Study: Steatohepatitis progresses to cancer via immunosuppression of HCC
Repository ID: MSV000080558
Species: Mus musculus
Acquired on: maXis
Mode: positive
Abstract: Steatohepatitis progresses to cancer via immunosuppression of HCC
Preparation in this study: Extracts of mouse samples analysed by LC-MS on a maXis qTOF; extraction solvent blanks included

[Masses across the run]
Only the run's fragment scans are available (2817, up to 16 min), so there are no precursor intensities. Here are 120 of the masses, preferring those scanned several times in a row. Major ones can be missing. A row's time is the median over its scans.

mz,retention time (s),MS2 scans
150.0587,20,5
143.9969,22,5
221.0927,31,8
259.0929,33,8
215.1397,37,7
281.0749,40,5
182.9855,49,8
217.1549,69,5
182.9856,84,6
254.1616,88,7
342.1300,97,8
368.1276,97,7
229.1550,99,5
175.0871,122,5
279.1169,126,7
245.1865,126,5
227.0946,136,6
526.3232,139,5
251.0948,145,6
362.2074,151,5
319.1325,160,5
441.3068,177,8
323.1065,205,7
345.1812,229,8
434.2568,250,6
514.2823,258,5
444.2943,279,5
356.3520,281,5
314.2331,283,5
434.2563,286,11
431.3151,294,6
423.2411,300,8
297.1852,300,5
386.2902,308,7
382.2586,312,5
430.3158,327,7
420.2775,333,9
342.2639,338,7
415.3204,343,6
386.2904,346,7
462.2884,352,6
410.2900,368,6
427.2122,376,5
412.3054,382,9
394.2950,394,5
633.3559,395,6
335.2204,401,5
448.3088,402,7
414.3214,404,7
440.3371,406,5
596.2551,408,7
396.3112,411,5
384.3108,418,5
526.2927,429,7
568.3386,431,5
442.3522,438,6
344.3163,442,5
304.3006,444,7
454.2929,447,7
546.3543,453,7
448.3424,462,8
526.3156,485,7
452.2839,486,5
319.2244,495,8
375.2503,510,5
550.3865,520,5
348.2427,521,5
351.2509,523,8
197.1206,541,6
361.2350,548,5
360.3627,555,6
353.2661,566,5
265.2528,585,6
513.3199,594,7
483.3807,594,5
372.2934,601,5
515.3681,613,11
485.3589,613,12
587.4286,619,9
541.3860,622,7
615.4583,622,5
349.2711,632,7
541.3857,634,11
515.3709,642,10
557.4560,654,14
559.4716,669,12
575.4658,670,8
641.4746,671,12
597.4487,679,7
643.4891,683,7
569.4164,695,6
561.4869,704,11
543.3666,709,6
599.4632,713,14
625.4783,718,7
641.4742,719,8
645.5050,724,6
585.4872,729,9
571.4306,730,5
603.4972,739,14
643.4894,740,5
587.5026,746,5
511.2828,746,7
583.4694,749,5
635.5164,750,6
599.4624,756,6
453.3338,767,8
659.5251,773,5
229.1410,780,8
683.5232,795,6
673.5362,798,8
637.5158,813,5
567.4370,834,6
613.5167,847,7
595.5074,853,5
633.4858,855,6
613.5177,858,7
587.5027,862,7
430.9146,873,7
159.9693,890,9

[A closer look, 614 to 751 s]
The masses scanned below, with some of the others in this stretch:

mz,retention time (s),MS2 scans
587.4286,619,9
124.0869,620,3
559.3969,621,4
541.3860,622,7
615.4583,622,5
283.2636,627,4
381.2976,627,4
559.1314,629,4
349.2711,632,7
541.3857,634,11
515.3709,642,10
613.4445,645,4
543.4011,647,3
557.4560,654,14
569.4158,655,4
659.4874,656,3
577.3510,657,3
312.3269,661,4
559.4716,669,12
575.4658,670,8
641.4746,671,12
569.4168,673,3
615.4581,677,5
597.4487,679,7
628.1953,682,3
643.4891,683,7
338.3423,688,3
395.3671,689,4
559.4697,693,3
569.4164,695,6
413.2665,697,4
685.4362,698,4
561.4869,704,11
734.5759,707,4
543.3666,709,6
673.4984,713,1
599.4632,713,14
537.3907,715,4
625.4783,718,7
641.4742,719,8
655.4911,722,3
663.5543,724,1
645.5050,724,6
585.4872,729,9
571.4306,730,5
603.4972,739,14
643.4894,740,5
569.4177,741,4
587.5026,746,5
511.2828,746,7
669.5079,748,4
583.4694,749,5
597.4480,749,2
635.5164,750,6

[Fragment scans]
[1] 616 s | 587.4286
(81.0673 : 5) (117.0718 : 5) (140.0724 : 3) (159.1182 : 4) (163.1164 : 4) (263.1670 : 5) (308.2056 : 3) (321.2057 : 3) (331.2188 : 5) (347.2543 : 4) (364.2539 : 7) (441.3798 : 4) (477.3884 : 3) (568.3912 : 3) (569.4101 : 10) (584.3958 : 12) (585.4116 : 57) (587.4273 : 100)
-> Ion formula probably C34H60NaO6+. This scan alone may not settle the call.

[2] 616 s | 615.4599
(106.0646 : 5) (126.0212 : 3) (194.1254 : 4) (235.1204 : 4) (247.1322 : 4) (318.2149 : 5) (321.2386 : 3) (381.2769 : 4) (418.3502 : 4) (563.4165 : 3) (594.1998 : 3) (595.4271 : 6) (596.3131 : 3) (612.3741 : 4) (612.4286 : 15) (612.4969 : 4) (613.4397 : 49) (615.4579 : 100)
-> Ion formula probably C36H64NaO6+. This scan alone may not settle the call.

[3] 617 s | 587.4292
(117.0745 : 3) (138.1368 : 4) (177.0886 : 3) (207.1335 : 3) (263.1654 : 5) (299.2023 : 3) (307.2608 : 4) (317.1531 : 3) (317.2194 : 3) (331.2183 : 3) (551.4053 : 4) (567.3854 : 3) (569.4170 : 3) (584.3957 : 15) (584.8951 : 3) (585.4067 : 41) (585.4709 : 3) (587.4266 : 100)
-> Ion formula probably C34H60NaO6+. This scan alone may not settle the call.

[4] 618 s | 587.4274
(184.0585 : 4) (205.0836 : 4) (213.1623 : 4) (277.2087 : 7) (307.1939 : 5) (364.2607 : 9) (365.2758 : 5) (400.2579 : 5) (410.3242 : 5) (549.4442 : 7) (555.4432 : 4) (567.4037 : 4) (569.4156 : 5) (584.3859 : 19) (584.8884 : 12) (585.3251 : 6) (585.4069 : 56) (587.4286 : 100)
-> Ion formula probably C34H60NaO6+. This scan alone may not settle the call.

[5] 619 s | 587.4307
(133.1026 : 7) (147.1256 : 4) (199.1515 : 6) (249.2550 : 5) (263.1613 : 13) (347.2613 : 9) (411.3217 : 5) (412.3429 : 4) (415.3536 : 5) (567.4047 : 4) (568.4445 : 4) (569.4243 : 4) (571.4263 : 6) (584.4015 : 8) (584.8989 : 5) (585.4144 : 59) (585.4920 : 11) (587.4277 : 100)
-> Ion formula probably C34H60NaO6+. This scan alone may not settle the call.

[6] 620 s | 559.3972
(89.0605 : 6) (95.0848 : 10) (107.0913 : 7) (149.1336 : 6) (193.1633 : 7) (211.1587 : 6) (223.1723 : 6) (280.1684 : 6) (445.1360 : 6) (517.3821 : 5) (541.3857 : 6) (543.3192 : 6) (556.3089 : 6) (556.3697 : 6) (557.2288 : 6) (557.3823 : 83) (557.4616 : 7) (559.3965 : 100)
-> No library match. Formula candidates: C29H55N2O8+, score 0.44. Low-mass fragments fit 95.0848 C7H11+, 89.0605 C4H9O2+.

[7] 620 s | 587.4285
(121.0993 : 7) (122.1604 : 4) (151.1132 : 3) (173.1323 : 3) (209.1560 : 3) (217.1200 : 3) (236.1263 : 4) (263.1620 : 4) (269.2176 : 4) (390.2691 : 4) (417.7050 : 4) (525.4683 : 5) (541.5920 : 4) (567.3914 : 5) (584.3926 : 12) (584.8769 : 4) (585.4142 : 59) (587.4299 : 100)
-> Ion formula probably C34H60NaO6+. This scan alone may not settle the call.

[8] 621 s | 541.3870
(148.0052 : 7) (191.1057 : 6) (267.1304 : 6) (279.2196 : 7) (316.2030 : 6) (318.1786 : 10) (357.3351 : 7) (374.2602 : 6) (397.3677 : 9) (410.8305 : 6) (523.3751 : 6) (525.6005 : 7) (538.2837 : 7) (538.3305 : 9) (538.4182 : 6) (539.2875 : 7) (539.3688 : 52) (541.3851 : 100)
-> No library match. Formula candidates: C29H53N2O7+, score 0.23. Precursor loses H2O to 523.3751.

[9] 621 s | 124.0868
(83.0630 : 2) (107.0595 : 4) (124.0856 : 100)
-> Composition C6H10N3+; not identified further.
Peak formulas, by exact mass: m/z 107.0595 C6H7N2+ loss of NH3; m/z 124.0856 C6H10N3+ (precursor)

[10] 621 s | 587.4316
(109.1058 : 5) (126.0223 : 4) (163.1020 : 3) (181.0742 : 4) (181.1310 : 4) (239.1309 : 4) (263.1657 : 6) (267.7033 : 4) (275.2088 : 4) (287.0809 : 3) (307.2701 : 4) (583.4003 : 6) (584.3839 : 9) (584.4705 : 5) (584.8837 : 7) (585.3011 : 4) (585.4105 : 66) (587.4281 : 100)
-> Ion formula probably C34H60NaO6+. This scan alone may not settle the call.

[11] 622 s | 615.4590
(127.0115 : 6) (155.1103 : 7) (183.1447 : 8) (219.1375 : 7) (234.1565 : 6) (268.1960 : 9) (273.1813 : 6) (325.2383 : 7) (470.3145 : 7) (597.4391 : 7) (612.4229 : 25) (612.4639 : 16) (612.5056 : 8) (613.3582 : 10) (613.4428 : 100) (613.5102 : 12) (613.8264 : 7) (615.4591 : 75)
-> Ion formula probably C36H64NaO6+.

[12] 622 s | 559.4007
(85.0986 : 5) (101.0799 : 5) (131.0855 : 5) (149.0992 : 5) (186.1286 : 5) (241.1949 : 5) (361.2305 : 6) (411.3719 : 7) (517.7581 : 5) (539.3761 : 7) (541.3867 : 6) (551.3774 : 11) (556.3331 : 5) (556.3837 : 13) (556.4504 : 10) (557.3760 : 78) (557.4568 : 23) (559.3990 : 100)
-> Ion formula probably C34H55O6+.

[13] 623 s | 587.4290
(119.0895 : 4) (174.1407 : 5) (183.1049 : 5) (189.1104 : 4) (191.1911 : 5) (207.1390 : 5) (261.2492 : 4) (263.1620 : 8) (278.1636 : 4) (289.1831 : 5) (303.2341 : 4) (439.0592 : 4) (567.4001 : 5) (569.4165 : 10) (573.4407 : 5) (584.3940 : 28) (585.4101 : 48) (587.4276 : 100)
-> Ion formula probably C34H60NaO6+. This scan alone may not settle the call.

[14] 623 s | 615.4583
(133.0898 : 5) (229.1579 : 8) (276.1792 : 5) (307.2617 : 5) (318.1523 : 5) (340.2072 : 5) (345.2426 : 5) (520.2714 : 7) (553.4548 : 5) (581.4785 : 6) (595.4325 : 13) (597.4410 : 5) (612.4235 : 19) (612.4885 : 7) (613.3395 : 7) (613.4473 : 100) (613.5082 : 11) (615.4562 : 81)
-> Ion formula probably C36H64NaO6+.

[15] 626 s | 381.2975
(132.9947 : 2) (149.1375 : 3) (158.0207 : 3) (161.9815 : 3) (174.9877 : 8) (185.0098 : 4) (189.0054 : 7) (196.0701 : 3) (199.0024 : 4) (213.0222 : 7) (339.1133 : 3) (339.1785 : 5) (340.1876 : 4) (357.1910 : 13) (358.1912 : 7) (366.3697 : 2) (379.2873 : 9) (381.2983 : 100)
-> Ion formula probably C21H42NaO4+. This scan alone may not settle the call.

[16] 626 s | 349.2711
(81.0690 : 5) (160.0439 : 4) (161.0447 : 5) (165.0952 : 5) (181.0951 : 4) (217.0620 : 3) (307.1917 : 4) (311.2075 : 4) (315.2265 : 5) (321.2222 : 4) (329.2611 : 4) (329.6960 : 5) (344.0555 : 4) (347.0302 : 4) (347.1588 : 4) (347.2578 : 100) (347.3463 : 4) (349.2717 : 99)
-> Ion formula probably C20H38NaO3+. This ion alone may not settle the call.

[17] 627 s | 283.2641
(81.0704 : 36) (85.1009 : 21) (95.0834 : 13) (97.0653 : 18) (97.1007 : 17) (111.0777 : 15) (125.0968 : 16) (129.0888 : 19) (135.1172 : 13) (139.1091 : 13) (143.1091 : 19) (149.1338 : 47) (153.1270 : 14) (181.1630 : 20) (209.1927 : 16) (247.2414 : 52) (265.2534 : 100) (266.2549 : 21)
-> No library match. Formula: undetermined. Precursor loses H2O to 265.2534. Low-mass fragments fit 125.0968 C8H13O+, 97.1007 C7H13+, 97.0653 C6H9O+, 85.1009 C6H13+, 81.0704 C6H9+.

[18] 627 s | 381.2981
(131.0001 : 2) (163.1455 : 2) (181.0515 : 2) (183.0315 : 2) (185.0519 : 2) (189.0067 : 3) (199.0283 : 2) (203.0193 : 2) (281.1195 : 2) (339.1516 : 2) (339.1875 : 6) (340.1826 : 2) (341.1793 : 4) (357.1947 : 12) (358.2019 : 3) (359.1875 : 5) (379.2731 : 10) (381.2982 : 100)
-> Ion formula probably C21H42NaO4+. This scan alone may not settle the call.

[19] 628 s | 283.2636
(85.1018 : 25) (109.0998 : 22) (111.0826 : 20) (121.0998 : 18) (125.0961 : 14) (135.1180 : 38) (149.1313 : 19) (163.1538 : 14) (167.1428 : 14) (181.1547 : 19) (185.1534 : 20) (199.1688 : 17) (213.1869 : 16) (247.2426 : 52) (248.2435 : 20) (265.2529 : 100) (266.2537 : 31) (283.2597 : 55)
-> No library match. Formula: undetermined. Precursor loses H2O to 265.2529, 2 H2O to 247.2426. Low-mass fragments fit 85.1018 C6H13+.

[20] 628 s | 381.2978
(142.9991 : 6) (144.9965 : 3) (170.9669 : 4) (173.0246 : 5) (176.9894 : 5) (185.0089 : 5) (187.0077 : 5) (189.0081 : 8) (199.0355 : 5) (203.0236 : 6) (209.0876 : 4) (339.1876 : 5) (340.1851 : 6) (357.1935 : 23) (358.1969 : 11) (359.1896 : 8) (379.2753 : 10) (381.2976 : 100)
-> Ion formula probably C21H42NaO4+. This scan alone may not settle the call.

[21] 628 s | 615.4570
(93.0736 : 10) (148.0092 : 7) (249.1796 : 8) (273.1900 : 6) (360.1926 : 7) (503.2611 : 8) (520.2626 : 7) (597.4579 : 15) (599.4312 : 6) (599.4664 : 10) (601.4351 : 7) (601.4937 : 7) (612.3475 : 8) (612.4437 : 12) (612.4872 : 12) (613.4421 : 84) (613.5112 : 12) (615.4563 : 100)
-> Ion formula probably C36H64NaO6+. This scan alone may not settle the call.

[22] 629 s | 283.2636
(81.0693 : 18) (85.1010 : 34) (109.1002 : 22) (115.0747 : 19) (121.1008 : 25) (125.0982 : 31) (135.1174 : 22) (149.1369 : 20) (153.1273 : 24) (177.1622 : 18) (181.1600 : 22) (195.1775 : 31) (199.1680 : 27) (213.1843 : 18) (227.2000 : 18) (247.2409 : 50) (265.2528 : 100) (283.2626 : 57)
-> Composition C18H35O2+; not identified further.
Peak formulas, by exact mass: m/z 81.0693 C6H9+; m/z 85.1010 C6H13+; m/z 109.1002 C8H13+; m/z 115.0747 C6H11O2+; m/z 121.1008 C9H13+; m/z 135.1174 C10H15+; m/z 153.1273 C10H17O+; m/z 213.1843 C13H25O2+ loss of C5H10; m/z 227.2000 C14H27O2+ loss of C4H8; m/z 247.2409 C18H31+ loss of 2 H2O; m/z 265.2528 C18H33O+ loss of H2O; m/z 283.2626 C18H35O2+ (precursor)

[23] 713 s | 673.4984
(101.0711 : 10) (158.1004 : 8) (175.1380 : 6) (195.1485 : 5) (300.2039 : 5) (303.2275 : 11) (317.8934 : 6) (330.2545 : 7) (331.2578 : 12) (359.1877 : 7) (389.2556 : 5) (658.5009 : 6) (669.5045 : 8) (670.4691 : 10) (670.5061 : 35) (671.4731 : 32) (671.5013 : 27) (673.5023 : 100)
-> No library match. Formula: undetermined. Low-mass fragments fit 101.0711 C4H9N2O+.

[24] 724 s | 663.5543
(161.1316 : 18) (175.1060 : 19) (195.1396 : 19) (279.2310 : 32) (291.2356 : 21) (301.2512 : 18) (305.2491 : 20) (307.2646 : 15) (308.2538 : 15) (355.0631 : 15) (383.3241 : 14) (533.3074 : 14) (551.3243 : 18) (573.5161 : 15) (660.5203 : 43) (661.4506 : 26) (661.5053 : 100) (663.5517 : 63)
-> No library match. Formula: undetermined. Low-mass fragments fit 161.1316 C12H17+.

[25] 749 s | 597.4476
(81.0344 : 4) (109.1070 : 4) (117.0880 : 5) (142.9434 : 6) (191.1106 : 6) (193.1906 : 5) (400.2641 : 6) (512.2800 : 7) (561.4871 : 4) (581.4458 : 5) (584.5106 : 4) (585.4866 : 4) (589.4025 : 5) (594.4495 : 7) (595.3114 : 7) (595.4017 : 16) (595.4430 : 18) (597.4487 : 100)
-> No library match. Formula: undetermined. Low-mass fragments fit 81.0344 C5H5O+.

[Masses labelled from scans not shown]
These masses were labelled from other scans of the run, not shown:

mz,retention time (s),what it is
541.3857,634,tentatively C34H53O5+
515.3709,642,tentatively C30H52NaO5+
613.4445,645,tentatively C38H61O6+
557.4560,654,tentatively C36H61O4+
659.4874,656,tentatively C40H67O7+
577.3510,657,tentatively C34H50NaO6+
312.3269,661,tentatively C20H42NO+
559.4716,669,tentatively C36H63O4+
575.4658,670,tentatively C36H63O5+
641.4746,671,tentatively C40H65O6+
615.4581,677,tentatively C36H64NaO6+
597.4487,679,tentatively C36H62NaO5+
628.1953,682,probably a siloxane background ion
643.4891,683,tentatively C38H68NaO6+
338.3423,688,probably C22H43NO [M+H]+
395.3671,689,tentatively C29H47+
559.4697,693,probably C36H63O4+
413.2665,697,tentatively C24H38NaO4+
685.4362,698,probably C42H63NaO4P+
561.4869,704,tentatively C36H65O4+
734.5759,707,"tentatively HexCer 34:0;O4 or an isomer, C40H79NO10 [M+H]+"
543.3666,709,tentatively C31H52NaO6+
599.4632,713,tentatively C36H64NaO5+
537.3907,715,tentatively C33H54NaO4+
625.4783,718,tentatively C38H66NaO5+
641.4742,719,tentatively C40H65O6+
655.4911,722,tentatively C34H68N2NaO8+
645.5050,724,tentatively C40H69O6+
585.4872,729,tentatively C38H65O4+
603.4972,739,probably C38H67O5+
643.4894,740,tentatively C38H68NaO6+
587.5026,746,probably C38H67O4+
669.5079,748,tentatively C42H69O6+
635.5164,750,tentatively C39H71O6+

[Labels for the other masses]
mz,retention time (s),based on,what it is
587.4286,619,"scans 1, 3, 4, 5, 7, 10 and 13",tentatively C34H60NaO6+
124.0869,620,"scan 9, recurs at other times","C6H10N3+ (perhaps background, or a peak's tail)"
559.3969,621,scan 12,tentatively C34H55O6+
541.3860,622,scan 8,unassigned
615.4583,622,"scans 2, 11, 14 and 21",tentatively C36H64NaO6+
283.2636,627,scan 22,C18H35O2+
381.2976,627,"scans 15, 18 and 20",tentatively C21H42NaO4+
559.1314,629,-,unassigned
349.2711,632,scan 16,tentatively C20H38NaO3+
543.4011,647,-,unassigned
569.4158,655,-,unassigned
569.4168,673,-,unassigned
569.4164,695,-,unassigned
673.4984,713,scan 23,unassigned
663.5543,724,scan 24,unassigned
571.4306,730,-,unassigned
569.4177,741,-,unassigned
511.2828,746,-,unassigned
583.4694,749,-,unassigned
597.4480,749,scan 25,unassigned